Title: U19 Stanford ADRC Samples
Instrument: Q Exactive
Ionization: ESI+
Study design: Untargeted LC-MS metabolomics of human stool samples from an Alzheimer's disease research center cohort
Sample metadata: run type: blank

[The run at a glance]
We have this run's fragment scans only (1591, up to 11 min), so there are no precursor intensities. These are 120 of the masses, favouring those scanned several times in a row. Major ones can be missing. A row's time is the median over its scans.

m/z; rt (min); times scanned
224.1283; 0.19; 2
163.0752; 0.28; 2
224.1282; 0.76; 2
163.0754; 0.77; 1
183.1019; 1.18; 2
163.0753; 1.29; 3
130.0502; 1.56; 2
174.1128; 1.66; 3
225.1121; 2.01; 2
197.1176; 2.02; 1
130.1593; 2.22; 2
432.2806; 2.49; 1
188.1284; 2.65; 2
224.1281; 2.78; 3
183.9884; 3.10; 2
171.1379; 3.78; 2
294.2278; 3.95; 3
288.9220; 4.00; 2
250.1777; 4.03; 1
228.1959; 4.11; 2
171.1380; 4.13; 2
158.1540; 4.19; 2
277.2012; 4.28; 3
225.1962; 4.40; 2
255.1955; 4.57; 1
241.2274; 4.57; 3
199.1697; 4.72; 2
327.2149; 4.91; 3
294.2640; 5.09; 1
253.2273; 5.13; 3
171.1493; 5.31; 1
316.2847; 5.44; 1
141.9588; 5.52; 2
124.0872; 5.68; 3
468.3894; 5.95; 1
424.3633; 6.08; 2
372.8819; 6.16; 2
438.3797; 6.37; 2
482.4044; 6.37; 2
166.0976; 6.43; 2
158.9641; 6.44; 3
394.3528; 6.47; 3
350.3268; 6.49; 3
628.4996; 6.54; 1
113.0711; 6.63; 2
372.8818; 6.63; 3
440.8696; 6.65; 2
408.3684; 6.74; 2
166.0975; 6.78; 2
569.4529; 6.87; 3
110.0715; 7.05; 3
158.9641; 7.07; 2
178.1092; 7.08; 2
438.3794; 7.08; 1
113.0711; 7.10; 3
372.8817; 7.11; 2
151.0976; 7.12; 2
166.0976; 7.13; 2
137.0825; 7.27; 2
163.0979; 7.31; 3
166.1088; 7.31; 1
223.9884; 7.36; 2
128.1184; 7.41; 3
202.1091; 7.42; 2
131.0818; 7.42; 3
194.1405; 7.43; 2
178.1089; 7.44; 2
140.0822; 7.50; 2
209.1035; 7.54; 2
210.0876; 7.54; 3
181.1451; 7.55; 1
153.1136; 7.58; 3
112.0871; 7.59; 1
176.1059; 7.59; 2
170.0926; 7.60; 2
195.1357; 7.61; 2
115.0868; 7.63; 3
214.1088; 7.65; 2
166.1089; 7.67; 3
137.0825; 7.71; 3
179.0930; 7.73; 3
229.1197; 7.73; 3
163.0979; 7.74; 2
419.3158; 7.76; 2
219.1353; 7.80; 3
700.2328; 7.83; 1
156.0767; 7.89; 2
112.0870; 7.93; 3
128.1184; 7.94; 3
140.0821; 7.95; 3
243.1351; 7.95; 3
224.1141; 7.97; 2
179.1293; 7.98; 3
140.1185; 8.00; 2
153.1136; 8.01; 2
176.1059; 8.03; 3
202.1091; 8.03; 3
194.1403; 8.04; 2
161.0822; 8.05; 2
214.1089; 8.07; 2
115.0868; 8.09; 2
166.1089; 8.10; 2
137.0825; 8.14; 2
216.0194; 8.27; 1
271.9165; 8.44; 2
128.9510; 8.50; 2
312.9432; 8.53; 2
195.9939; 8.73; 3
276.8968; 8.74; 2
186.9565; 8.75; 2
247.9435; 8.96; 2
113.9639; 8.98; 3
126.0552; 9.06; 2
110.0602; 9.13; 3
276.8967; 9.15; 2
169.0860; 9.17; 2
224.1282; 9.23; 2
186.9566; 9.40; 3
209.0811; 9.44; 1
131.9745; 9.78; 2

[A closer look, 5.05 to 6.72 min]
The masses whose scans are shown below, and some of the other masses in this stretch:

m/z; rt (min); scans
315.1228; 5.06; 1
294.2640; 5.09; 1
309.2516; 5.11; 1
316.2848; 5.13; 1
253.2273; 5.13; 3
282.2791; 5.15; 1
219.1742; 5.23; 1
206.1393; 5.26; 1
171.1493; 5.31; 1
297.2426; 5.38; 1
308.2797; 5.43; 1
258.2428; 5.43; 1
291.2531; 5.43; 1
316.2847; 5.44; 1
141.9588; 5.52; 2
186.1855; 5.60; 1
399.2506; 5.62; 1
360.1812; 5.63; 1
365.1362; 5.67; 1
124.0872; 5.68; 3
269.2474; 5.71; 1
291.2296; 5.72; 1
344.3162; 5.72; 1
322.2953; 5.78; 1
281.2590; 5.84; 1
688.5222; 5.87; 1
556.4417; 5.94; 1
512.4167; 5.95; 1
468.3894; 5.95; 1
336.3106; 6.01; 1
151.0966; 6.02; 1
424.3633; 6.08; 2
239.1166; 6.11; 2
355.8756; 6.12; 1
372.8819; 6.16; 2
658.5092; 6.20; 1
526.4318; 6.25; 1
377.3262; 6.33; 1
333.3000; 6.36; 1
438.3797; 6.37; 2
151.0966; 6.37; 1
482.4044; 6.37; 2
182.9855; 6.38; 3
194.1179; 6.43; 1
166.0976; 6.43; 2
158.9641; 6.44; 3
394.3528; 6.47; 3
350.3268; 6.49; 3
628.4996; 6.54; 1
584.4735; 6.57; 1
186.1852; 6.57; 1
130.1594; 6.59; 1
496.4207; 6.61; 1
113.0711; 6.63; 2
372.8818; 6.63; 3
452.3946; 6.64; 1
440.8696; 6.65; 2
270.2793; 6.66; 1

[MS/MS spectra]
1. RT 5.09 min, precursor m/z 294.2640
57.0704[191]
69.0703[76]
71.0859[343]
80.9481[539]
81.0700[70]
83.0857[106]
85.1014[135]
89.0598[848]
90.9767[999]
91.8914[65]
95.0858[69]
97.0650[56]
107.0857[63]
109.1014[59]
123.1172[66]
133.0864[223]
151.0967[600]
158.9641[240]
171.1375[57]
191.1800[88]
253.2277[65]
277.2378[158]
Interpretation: Ion C15H36NO4+, likely [M+NH4]+ of C15H32O4; structure open. (p = 0.94). Likely class: Organooxygen compounds.
Structure candidates for C15H32O4 [M+NH4]+, most likely first: 2-[2-(2-nonoxyethoxy)ethoxy]ethanol, CCCCCCCCCOCCOCCOCCO (0.49); 2-[2-[2-(7-methyloctoxy)ethoxy]ethoxy]ethanol, CC(C)CCCCCCOCCOCCOCCO (0.04); 2-[2-[2-(6-methyloctoxy)ethoxy]ethoxy]ethanol, CCC(C)CCCCCOCCOCCOCCO (0.04); not listed (0.43)
Peak formulas, by exact mass: 277.2378 C15H33O4+ (NH3 lost); 191.1800 C14H23+; 151.0967 C6H15O4+ (C9H21N lost); 123.1172 C9H15+; 109.1014 C8H13+; 107.0857 C8H11+; 97.0650 C6H9O+; 95.0858 C7H11+; 85.1014 C6H13+; 83.0857 C6H11+; 81.0700 C6H9+; 71.0859 C5H11+; 69.0703 C5H9+; 57.0704 C4H9+

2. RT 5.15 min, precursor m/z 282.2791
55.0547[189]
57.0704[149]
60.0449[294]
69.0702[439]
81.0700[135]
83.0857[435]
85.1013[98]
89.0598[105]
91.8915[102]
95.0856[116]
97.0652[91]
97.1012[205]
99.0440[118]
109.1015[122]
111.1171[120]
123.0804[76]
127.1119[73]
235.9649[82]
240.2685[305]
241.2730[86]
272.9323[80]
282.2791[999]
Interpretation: Composition C18H36NO+; not identified further. (p = 1.00).
Structure candidates, most likely first: N-[(E)-hexadec-2-enyl]acetamide, CCCCCCCCCCCCCC=CCNC(C)=O as [M+H]+ (0.25); N-[(2S,3R)-3-hydroxyhexadecan-2-yl]acetamide, CCCCCCCCCCCCCC(O)C(C)NC(C)=O as [M+H-H2O]+ (0.08); not listed (0.67)
Peak formulas, by exact mass: 282.2791 C18H36NO+ precursor; 240.2685 C16H34N+ (C2H2O lost); 127.1119 C8H15O+ (C10H21N lost); 123.0804 C8H11O+; 111.1171 C8H15+ (C10H21NO lost); 109.1015 C8H13+ (C10H23NO lost); 97.1012 C7H13+ (C11H23NO lost); 97.0652 C6H9O+ (C12H27N lost); 95.0856 C7H11+ (C11H25NO lost); 85.1013 C6H13+ (C12H23NO lost); 83.0857 C6H11+ (C12H25NO lost); 81.0700 C6H9+; 69.0702 C5H9+; 60.0449 C2H6NO+; 57.0704 C4H9+; 55.0547 C4H7+

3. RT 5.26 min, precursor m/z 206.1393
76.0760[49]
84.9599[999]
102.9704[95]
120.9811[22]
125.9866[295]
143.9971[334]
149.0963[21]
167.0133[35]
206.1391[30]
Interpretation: Composition C9H20NO4+; not identified further. Some main peaks are unassigned, so the spectrum may be mixed.

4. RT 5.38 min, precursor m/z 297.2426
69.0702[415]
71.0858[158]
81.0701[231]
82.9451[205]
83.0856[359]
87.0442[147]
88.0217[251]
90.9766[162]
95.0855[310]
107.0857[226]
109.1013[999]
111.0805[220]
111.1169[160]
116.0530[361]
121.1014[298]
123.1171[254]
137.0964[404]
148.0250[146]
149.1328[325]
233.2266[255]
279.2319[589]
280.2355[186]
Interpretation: Composition C18H33O3+; not identified further. (p = 1.00).
Peak formulas, by exact mass: 279.2319 C18H31O2+ (H2O lost); 233.2266 C17H29+ (CH2O2 + H2O lost); 149.1328 C11H17+ (C7H16O3 lost); 137.0964 C9H13O+ (C9H20O2 lost); 123.1171 C9H15+ (C9H18O3 lost); 121.1014 C9H13+ (C9H20O3 lost); 111.1169 C8H15+ (C10H18O3 lost); 111.0805 C7H11O+ (C11H22O2 lost); 109.1013 C8H13+ (C10H20O3 lost); 107.0857 C8H11+ (C10H22O3 lost); 95.0855 C7H11+; 87.0442 C4H7O2+; 83.0856 C6H11+; 81.0701 C6H9+; 71.0858 C5H11+; 69.0702 C5H9+

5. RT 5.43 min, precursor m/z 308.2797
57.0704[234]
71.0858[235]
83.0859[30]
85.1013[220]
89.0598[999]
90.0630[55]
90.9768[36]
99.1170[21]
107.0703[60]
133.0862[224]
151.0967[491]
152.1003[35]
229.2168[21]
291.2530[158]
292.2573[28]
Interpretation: Ion C16H38NO4+, likely [M+NH4]+ of C16H34O4; structure open. (p = 0.98). Likely class: Organooxygen compounds.
Structure candidates for C16H34O4 [M+NH4]+, most likely first: 2-[2-(2-decoxyethoxy)ethoxy]ethanol, CCCCCCCCCCOCCOCCOCCO (0.49); 2-[2-[2-(8-methylnonoxy)ethoxy]ethoxy]ethanol, CC(C)CCCCCCCOCCOCCOCCO (0.14); 2-[2-[2-(3-methylnonoxy)ethoxy]ethoxy]ethanol, CCCCCCC(C)CCOCCOCCOCCO (0.06); 2-[2-[2-(7-methylnonoxy)ethoxy]ethoxy]ethanol, CCC(C)CCCCCCOCCOCCOCCO (0.04); not listed (0.27)
Peak formulas, by exact mass: 291.2530 C16H35O4+ (NH3 lost); 151.0967 C6H15O4+ (C10H23N lost); 107.0703 C4H11O3+; 85.1013 C6H13+; 71.0858 C5H11+; 57.0704 C4H9+

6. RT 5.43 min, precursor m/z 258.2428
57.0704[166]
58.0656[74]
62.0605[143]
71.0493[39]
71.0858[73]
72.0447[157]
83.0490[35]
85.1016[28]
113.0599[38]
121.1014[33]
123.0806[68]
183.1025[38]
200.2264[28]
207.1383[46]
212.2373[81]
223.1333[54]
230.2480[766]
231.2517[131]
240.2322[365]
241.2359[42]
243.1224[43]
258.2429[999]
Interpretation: Ion C15H32NO2+, likely [M+H]+ of C15H31NO2; structure open. (p = 0.91). Likely class: Carboxylic acids and derivatives.
Structure candidates for C15H31NO2 [M+H]+, most likely first: CCCCCCCCCCCCN(C=O)CCO (in silico) (0.20); not listed (0.80)
Peak formulas, by exact mass: 258.2429 C15H32NO2+ precursor; 240.2322 C15H30NO+ (H2O lost); 230.2480 C14H32NO+ (CO lost); 212.2373 C14H30N+ (CH2O2 lost); 123.0806 C8H11O+; 121.1014 C9H13+; 113.0599 C6H9O2+; 83.0490 C5H7O+; 72.0447 C3H6NO+ (C12H26O lost); 71.0858 C5H11+ (C10H21NO2 lost); 71.0493 C4H7O+ (C11H25NO lost); 62.0605 C2H8NO+ (C13H24O lost); 58.0656 C3H8N+; 57.0704 C4H9+

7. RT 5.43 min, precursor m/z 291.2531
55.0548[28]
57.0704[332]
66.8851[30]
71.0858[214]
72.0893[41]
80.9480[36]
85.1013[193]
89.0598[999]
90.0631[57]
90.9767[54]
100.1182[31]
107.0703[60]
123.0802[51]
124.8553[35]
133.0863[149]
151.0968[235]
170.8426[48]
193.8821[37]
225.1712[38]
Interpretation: Comes out with scan 5, and the two masses fit one molecule, C16H34O4, as [M+NH4]+ there and [M+H]+ here. [M+H]+ of C16H34O4; probably 2-[2-(2-decoxyethoxy)ethoxy]ethanol, CCCCCCCCCCOCCOCCOCCO or a near isomer. (p = 0.73). Likely class: Organooxygen compounds.
Peak formulas, by exact mass: 151.0968 C6H15O4+ (C10H20 lost); 123.0802 C8H11O+; 107.0703 C4H11O3+ (C12H24O lost); 85.1013 C6H13+; 71.0858 C5H11+; 57.0704 C4H9+

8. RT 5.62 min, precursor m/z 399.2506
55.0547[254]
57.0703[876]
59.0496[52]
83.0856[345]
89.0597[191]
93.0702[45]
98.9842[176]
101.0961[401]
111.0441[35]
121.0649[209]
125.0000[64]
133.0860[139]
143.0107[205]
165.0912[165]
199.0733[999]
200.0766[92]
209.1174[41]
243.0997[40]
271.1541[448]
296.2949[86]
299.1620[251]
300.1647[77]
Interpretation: Best structure, with high confidence: Tri(butoxyethyl)phosphate, CCCCOCCOP(=O)(OCCOCCCC)OCCOCCCC (C18H39O7P, [M+H]+). (p = 0.93). Likely class: Organic phosphoric acids and derivatives.
Structure candidates for C18H39O7P [M+H]+, most likely first: Tri(butoxyethyl)phosphate, CCCCOCCOP(=O)(OCCOCCCC)OCCOCCCC (0.93); not listed (0.07)
Peak formulas, by exact mass: 299.1620 C12H28O6P+ (C6H12O lost); 243.0997 C8H20O6P+ (C10H20O lost); 209.1174 C12H17O3+; 199.0733 C6H16O5P+; 165.0912 C10H13O2+; 143.0107 C2H8O5P+; 133.0860 C6H13O3+; 125.0000 C2H6O4P+; 121.0649 C8H9O+; 101.0961 C6H13O+; 98.9842 H4O4P+; 93.0702 C7H9+; 89.0597 C4H9O2+; 83.0856 C6H11+; 59.0496 C3H7O+; 57.0703 C4H9+; 55.0547 C4H7+

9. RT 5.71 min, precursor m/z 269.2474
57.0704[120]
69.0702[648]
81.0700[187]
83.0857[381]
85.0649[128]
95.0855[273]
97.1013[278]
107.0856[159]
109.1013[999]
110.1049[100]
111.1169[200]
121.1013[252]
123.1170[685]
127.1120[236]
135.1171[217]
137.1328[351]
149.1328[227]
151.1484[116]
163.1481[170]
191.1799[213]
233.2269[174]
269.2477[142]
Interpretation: Ion C17H33O2+, likely [M+H]+ of C17H32O2; structure open. (p = 0.86).
Structure candidates for C17H32O2 [M+H]+, most likely first: CC(O)CC1C(C)(O)CCC2C(C)(C)CCCC21C (0.16); not listed (0.84)
Peak formulas, by exact mass: 269.2477 C17H33O2+ precursor; 233.2269 C17H29+ (2 H2O lost); 191.1799 C14H23+; 151.1484 C11H19+ (C6H14O2 lost); 137.1328 C10H17+ (C7H16O2 lost); 135.1171 C10H15+; 127.1120 C8H15O+ (C9H18O lost); 123.1170 C9H15+ (C8H18O2 lost); 121.1013 C9H13+; 111.1169 C8H15+ (C9H18O2 lost); 109.1013 C8H13+ (C9H20O2 lost); 107.0856 C8H11+; 97.1013 C7H13+ (C10H20O2 lost); 95.0855 C7H11+ (C10H22O2 lost); 85.0649 C5H9O+ (C12H24O lost); 83.0857 C6H11+ (C11H22O2 lost); 81.0700 C6H9+ (C11H24O2 lost); 69.0702 C5H9+; 57.0704 C4H9+

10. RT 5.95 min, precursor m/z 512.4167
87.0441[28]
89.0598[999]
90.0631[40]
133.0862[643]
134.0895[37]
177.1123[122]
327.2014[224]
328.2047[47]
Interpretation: Ion C26H58NO8+, likely [M+NH4]+ of C26H54O8; structure open. (p = 0.96). Likely class: Organooxygen compounds.
Peak formulas, by exact mass: 327.2014 C14H31O8+ (C12H27N lost); 177.1123 C8H17O4+; 133.0862 C6H13O3+; 89.0598 C4H9O2+

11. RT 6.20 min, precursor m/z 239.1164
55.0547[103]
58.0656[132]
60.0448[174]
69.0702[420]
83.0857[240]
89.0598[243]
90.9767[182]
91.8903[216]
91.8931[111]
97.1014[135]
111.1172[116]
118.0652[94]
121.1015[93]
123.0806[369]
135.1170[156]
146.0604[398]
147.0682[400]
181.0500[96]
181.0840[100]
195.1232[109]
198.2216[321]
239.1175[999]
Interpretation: Low-mass fragments fit 135.1170 C10H15+, 123.0806 C8H11O+, 121.1015 C9H13+, 118.0652 C8H8N+, 97.1014 C7H13+, 89.0598 C4H9O2+, 83.0857 C6H11+, 69.0702 C5H9+, 60.0448 C2H6NO+, 58.0656 C3H8N+, 55.0547 C4H7+. No confident formula. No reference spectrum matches.

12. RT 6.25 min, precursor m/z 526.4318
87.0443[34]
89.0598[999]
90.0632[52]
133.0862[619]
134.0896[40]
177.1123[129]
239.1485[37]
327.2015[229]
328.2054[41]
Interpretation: Ion C27H60NO8+, likely [M+NH4]+ of C27H56O8; structure open. (p = 0.97). Likely class: Organooxygen compounds.
Structure candidates for C27H56O8 [M+NH4]+, most likely first: CCCCCCCCCCCCCOCCOCCOCCOCCOCCOCCOCCO (0.19); CCCCCCCCCCCC(C)OCCOCCOCCOCCOCCOCCOCCO (in silico) (0.10); not listed (0.71)
Peak formulas, by exact mass: 327.2015 C14H31O8+ (C13H29N lost)

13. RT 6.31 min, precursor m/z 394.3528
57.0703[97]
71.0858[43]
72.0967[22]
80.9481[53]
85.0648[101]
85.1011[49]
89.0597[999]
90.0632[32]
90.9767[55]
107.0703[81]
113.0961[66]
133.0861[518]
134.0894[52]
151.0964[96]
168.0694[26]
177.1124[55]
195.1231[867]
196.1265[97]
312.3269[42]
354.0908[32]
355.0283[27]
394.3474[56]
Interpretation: Ion C21H48NO5+, likely [M+NH4]+ of C21H44O5; structure open. (p = 0.97). Likely class: Organooxygen compounds.
Structure candidates for C21H44O5 [M+NH4]+, most likely first: 2-[2-[2-(2-tridecoxyethoxy)ethoxy]ethoxy]ethanol, CCCCCCCCCCCCCOCCOCCOCCOCCO (0.13); 2-[2-[2-(2-tridecan-7-yloxyethoxy)ethoxy]ethoxy]ethanol, CCCCCCC(CCCCCC)OCCOCCOCCOCCO (0.06); CCCCCCCCCCCC(C)OCCOCCOCCOCCO (in silico) (0.04); not listed (0.77)
Peak formulas, by exact mass: 312.3269 C20H42NO+; 195.1231 C8H19O5+ (C13H29N lost); 151.0964 C6H15O4+; 113.0961 C7H13O+; 107.0703 C4H11O3+; 85.1011 C6H13+; 85.0648 C5H9O+; 71.0858 C5H11+; 57.0703 C4H9+

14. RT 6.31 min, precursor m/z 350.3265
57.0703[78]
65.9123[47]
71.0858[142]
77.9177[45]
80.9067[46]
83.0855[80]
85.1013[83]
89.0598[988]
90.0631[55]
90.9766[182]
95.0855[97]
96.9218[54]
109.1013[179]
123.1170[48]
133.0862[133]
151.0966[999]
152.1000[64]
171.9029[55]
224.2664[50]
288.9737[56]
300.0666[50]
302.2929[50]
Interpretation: Ion C19H44NO4+, likely [M+NH4]+ of C19H40O4; structure open. (p = 0.92). Likely class: Organooxygen compounds.
Structure candidates for C19H40O4 [M+NH4]+, most likely first: 2-[2-(2-tridecoxyethoxy)ethoxy]ethanol, CCCCCCCCCCCCCOCCOCCOCCO (0.50); 2-[2-(2-tridecan-2-yloxyethoxy)ethoxy]ethanol, CCCCCCCCCCCC(C)OCCOCCOCCO (0.09); not listed (0.41)
Peak formulas, by exact mass: 151.0966 C6H15O4+ (C13H29N lost); 123.1170 C9H15+; 109.1013 C8H13+; 95.0855 C7H11+; 85.1013 C6H13+; 83.0855 C6H11+; 71.0858 C5H11+; 57.0703 C4H9+

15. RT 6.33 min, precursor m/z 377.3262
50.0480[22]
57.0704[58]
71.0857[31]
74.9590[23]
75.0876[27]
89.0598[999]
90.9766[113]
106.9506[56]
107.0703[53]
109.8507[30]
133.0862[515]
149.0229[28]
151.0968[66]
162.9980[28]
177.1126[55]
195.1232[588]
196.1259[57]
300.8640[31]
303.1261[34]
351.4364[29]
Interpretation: Ion C21H45O5+, likely [M+H]+ of C21H44O5; structure open. (p = 0.98). Likely class: Organooxygen compounds.
Structure candidates for C21H44O5 [M+H]+, most likely first: 2-[2-[2-(2-tridecoxyethoxy)ethoxy]ethoxy]ethanol, CCCCCCCCCCCCCOCCOCCOCCOCCO (0.46); 2-[2-[2-[2-(11-methyldodecoxy)ethoxy]ethoxy]ethoxy]ethanol, CC(C)CCCCCCCCCCOCCOCCOCCOCCO (0.03); not listed (0.51)
Peak formulas, by exact mass: 195.1232 C8H19O5+ (C13H26 lost); 151.0968 C6H15O4+; 107.0703 C4H11O3+; 57.0704 C4H9+

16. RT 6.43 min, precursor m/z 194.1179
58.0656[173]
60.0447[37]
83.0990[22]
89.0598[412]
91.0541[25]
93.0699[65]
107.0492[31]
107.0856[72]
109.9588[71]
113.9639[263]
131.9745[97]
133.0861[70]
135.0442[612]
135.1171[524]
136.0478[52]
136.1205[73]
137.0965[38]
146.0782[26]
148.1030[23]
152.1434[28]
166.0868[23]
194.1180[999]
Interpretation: Best ion formula, uncertain: C11H16NO2+. (p = 0.80).
Peak formulas, by exact mass: 194.1180 C11H16NO2+ precursor; 137.0965 C9H13O+ (C2H3NO lost); 135.1171 C10H15+ (CHNO2 lost); 135.0442 C8H7O2+ (C3H9N lost); 107.0856 C8H11+ (C3H5NO2 lost); 107.0492 C7H7O+ (C4H9NO lost); 93.0699 C7H9+ (C4H7NO2 lost); 91.0541 C7H7+ (C4H9NO2 lost); 60.0447 C2H6NO+ (C9H10O lost); 58.0656 C3H8N+ (C8H8O2 lost)

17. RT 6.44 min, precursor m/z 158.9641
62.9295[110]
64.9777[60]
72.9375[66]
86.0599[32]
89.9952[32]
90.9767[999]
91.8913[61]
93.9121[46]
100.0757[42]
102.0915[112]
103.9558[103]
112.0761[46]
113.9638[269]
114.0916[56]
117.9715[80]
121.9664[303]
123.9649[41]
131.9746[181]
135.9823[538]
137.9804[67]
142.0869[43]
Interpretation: Likely salt cluster ion. (p = 0.80)

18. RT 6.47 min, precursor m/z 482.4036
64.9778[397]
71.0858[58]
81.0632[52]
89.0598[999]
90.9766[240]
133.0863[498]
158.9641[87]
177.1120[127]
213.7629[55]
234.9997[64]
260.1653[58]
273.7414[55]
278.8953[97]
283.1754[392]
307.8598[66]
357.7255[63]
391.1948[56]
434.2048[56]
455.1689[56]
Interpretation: Ion C25H56NO7+, likely [M+NH4]+ of C25H52O7; structure open. (p = 0.87).
Structure candidates for C25H52O7 [M+NH4]+, most likely first: CCCCCCCCCCCCCOCCOCCOCCOCCOCCOCCO (0.23); CCCCCCCCCCCC(C)OCCOCCOCCOCCOCCOCCO (in silico) (0.09); not listed (0.68)
Peak formulas, by exact mass: 283.1754 C12H27O7+ (C13H29N lost); 71.0858 C5H11+

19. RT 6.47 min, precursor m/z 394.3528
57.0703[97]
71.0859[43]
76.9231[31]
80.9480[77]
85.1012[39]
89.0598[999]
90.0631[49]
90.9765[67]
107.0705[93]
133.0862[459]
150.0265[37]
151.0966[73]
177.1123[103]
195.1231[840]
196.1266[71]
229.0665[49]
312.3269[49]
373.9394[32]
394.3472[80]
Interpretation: Ion C21H48NO5+, likely [M+NH4]+ of C21H44O5; structure open. (p = 0.97). Likely class: Organooxygen compounds.
Structure candidates for C21H44O5 [M+NH4]+, most likely first: 2-[2-[2-(2-tridecoxyethoxy)ethoxy]ethoxy]ethanol, CCCCCCCCCCCCCOCCOCCOCCOCCO (0.13); 2-[2-[2-(2-tridecan-7-yloxyethoxy)ethoxy]ethoxy]ethanol, CCCCCCC(CCCCCC)OCCOCCOCCOCCO (0.06); CCCCCCCCCCCC(C)OCCOCCOCCOCCO (in silico) (0.04); not listed (0.77)
Peak formulas, by exact mass: 312.3269 C20H42NO+; 195.1231 C8H19O5+ (C13H29N lost); 151.0966 C6H15O4+; 107.0705 C4H11O3+; 71.0859 C5H11+; 57.0703 C4H9+

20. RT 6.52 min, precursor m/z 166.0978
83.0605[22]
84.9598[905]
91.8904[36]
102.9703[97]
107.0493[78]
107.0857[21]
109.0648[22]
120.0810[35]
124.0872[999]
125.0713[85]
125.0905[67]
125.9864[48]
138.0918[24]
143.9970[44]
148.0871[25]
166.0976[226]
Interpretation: Ion C8H12N3O+, likely [M+H]+ of C8H11N3O; structure open. (p = 0.76).
Peak formulas, by exact mass: 166.0976 C8H12N3O+ precursor; 125.0713 C6H9N2O+ (C2H3N lost); 124.0872 C6H10N3+ (C2H2O lost); 107.0493 C7H7O+ (CH5N3 lost)

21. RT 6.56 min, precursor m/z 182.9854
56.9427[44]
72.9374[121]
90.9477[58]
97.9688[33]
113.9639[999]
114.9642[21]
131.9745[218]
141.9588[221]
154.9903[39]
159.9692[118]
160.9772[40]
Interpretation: Likely inorganic or metal-containing ion. (p = 0.80)

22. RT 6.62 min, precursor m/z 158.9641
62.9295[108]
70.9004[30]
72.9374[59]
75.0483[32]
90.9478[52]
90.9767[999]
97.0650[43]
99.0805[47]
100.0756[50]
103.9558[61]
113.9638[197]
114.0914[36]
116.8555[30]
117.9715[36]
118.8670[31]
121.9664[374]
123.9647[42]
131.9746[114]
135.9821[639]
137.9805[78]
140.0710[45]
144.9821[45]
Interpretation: Likely salt cluster ion. (p = 0.80)

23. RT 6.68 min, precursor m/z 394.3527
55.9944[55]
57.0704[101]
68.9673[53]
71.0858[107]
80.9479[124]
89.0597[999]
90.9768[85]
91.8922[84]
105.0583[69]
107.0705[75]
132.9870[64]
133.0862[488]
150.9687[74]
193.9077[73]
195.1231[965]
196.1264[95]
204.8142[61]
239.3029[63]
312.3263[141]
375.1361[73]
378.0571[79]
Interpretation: Ion C21H48NO5+, likely [M+NH4]+ of C21H44O5; structure open. (p = 0.94). Likely class: Organooxygen compounds.
Structure candidates for C21H44O5 [M+NH4]+, most likely first: 2-[2-[2-(2-tridecoxyethoxy)ethoxy]ethoxy]ethanol, CCCCCCCCCCCCCOCCOCCOCCOCCO (0.13); 2-[2-[2-(2-tridecan-7-yloxyethoxy)ethoxy]ethoxy]ethanol, CCCCCCC(CCCCCC)OCCOCCOCCOCCO (0.06); CCCCCCCCCCCC(C)OCCOCCOCCOCCO (in silico) (0.04); not listed (0.77)
Peak formulas, by exact mass: 312.3263 C20H42NO+; 195.1231 C8H19O5+ (C13H29N lost); 107.0705 C4H11O3+; 71.0858 C5H11+; 57.0704 C4H9+

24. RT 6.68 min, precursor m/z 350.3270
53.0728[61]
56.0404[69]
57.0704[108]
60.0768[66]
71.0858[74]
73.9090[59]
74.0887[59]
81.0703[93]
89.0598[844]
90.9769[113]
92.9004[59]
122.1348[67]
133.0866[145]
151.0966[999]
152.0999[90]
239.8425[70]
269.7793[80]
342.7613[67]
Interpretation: Ion C19H44NO4+, likely [M+NH4]+ of C19H40O4; structure open. (p = 0.92). Likely class: Organooxygen compounds.
Structure candidates for C19H40O4 [M+NH4]+, most likely first: 2-[2-(2-tridecoxyethoxy)ethoxy]ethanol, CCCCCCCCCCCCCOCCOCCOCCO (0.50); 2-[2-(2-tridecan-2-yloxyethoxy)ethoxy]ethanol, CCCCCCCCCCCC(C)OCCOCCOCCO (0.09); not listed (0.41)
Peak formulas, by exact mass: 151.0966 C6H15O4+ (C13H29N lost); 81.0703 C6H9+; 71.0858 C5H11+; 57.0704 C4H9+

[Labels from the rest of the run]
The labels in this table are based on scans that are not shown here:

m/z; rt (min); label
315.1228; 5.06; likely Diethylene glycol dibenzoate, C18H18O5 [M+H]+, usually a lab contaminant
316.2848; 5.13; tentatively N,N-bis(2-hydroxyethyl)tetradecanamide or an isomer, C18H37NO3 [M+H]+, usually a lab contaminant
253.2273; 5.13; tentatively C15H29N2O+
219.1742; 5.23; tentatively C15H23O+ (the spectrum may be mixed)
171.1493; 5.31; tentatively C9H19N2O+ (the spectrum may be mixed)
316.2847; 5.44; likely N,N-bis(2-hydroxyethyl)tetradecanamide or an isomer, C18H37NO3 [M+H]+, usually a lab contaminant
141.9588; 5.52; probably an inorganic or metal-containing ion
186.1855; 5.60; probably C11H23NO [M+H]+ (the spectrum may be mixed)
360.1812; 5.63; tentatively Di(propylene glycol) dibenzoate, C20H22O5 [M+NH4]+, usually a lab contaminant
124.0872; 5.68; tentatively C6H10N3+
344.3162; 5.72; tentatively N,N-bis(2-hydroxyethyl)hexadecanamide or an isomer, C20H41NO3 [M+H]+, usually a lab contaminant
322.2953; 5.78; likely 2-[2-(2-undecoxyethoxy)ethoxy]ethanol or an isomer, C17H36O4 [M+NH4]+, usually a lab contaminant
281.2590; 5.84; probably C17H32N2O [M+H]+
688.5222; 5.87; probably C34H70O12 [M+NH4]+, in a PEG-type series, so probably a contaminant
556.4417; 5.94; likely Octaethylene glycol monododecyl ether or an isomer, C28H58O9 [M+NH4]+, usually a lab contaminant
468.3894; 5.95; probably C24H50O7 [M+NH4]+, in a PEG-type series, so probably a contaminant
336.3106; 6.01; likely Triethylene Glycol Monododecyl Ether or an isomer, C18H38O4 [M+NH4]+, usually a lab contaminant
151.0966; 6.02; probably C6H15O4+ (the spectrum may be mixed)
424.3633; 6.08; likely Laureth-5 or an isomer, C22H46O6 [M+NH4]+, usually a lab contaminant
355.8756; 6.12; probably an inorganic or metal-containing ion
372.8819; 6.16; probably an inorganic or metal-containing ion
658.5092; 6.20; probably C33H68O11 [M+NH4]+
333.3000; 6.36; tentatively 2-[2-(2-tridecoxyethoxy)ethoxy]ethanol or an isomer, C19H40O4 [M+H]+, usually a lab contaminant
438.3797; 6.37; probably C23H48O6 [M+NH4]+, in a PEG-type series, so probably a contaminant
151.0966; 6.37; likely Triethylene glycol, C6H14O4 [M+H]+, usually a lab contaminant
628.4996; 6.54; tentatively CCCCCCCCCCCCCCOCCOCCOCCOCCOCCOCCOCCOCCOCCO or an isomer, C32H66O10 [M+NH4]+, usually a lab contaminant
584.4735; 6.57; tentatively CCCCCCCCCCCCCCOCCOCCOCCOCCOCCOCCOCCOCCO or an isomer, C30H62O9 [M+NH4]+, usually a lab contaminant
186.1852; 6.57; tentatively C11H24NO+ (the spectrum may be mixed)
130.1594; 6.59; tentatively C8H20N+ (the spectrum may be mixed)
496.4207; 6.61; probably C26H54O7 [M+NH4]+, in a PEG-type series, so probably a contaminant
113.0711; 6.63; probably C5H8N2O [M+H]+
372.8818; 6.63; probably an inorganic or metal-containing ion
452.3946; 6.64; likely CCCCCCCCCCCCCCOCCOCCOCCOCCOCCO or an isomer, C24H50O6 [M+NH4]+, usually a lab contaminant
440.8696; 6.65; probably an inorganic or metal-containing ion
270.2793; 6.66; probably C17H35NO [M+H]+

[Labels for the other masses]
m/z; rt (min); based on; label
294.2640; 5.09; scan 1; probably C15H32O4 [M+NH4]+
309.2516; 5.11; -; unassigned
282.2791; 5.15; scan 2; C18H36NO+
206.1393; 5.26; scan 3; probably C9H20NO4+ (the spectrum may be mixed)
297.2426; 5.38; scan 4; C18H33O3+
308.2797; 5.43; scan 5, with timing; probably [M+NH4]+ of the molecule that gives 291.2531 (likely 2-[2-(2-decoxyethoxy)ethoxy]ethanol or an isomer), usually a lab contaminant
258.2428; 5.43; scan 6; probably C15H31NO2 [M+H]+
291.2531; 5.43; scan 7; likely 2-[2-(2-decoxyethoxy)ethoxy]ethanol or an isomer, C16H34O4 [M+H]+, usually a lab contaminant
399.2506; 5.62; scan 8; Tri(butoxyethyl)phosphate, C18H39O7P [M+H]+, usually a lab contaminant
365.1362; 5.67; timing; probably [M+Na]+ of the molecule that gives 360.1812 (tentatively Di(propylene glycol) dibenzoate), usually a lab contaminant
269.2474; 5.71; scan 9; probably C17H32O2 [M+H]+
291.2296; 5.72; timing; probably [M+Na]+ of the molecule that gives 269.2474 (C17H32O2)
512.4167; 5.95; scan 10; probably C26H54O8 [M+NH4]+, in a PEG-type series, so probably a contaminant
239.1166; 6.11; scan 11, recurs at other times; unassigned (perhaps background, or a peak's tail)
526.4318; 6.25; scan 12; probably C27H56O8 [M+NH4]+, in a PEG-type series, so probably a contaminant
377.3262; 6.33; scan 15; probably C21H44O5 [M+H]+
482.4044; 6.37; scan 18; probably C25H52O7 [M+NH4]+, in a PEG-type series, so probably a contaminant
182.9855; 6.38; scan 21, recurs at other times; probably an inorganic or metal-containing ion (perhaps background, or a peak's tail)
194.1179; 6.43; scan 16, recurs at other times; tentatively C11H16NO2+ (perhaps background, or a peak's tail)
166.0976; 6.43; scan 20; probably C8H11N3O [M+H]+
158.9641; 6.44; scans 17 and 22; probably a salt cluster ion
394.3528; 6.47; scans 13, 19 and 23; probably C21H44O5 [M+NH4]+, in a PEG-type series, so probably a contaminant
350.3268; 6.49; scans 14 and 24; probably C19H40O4 [M+NH4]+, in a PEG-type series, so probably a contaminant

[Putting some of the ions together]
- At 5.43 min, 2 masses probably come from one molecule, likely 2-[2-(2-decoxyethoxy)ethoxy]ethanol or an isomer (C16H34O4), usually a lab contaminant: 291.2531 [M+H]+ and 308.2797 [M+NH4]+.
- At 5.63 min, 2 masses probably come from one molecule, tentatively Di(propylene glycol) dibenzoate (C20H22O5), usually a lab contaminant: 360.1812 [M+NH4]+ and 365.1362 [M+Na]+.
- At 5.71 min, 2 masses probably come from one molecule, C17H32O2: 269.2474 [M+H]+ and 291.2296 [M+Na]+.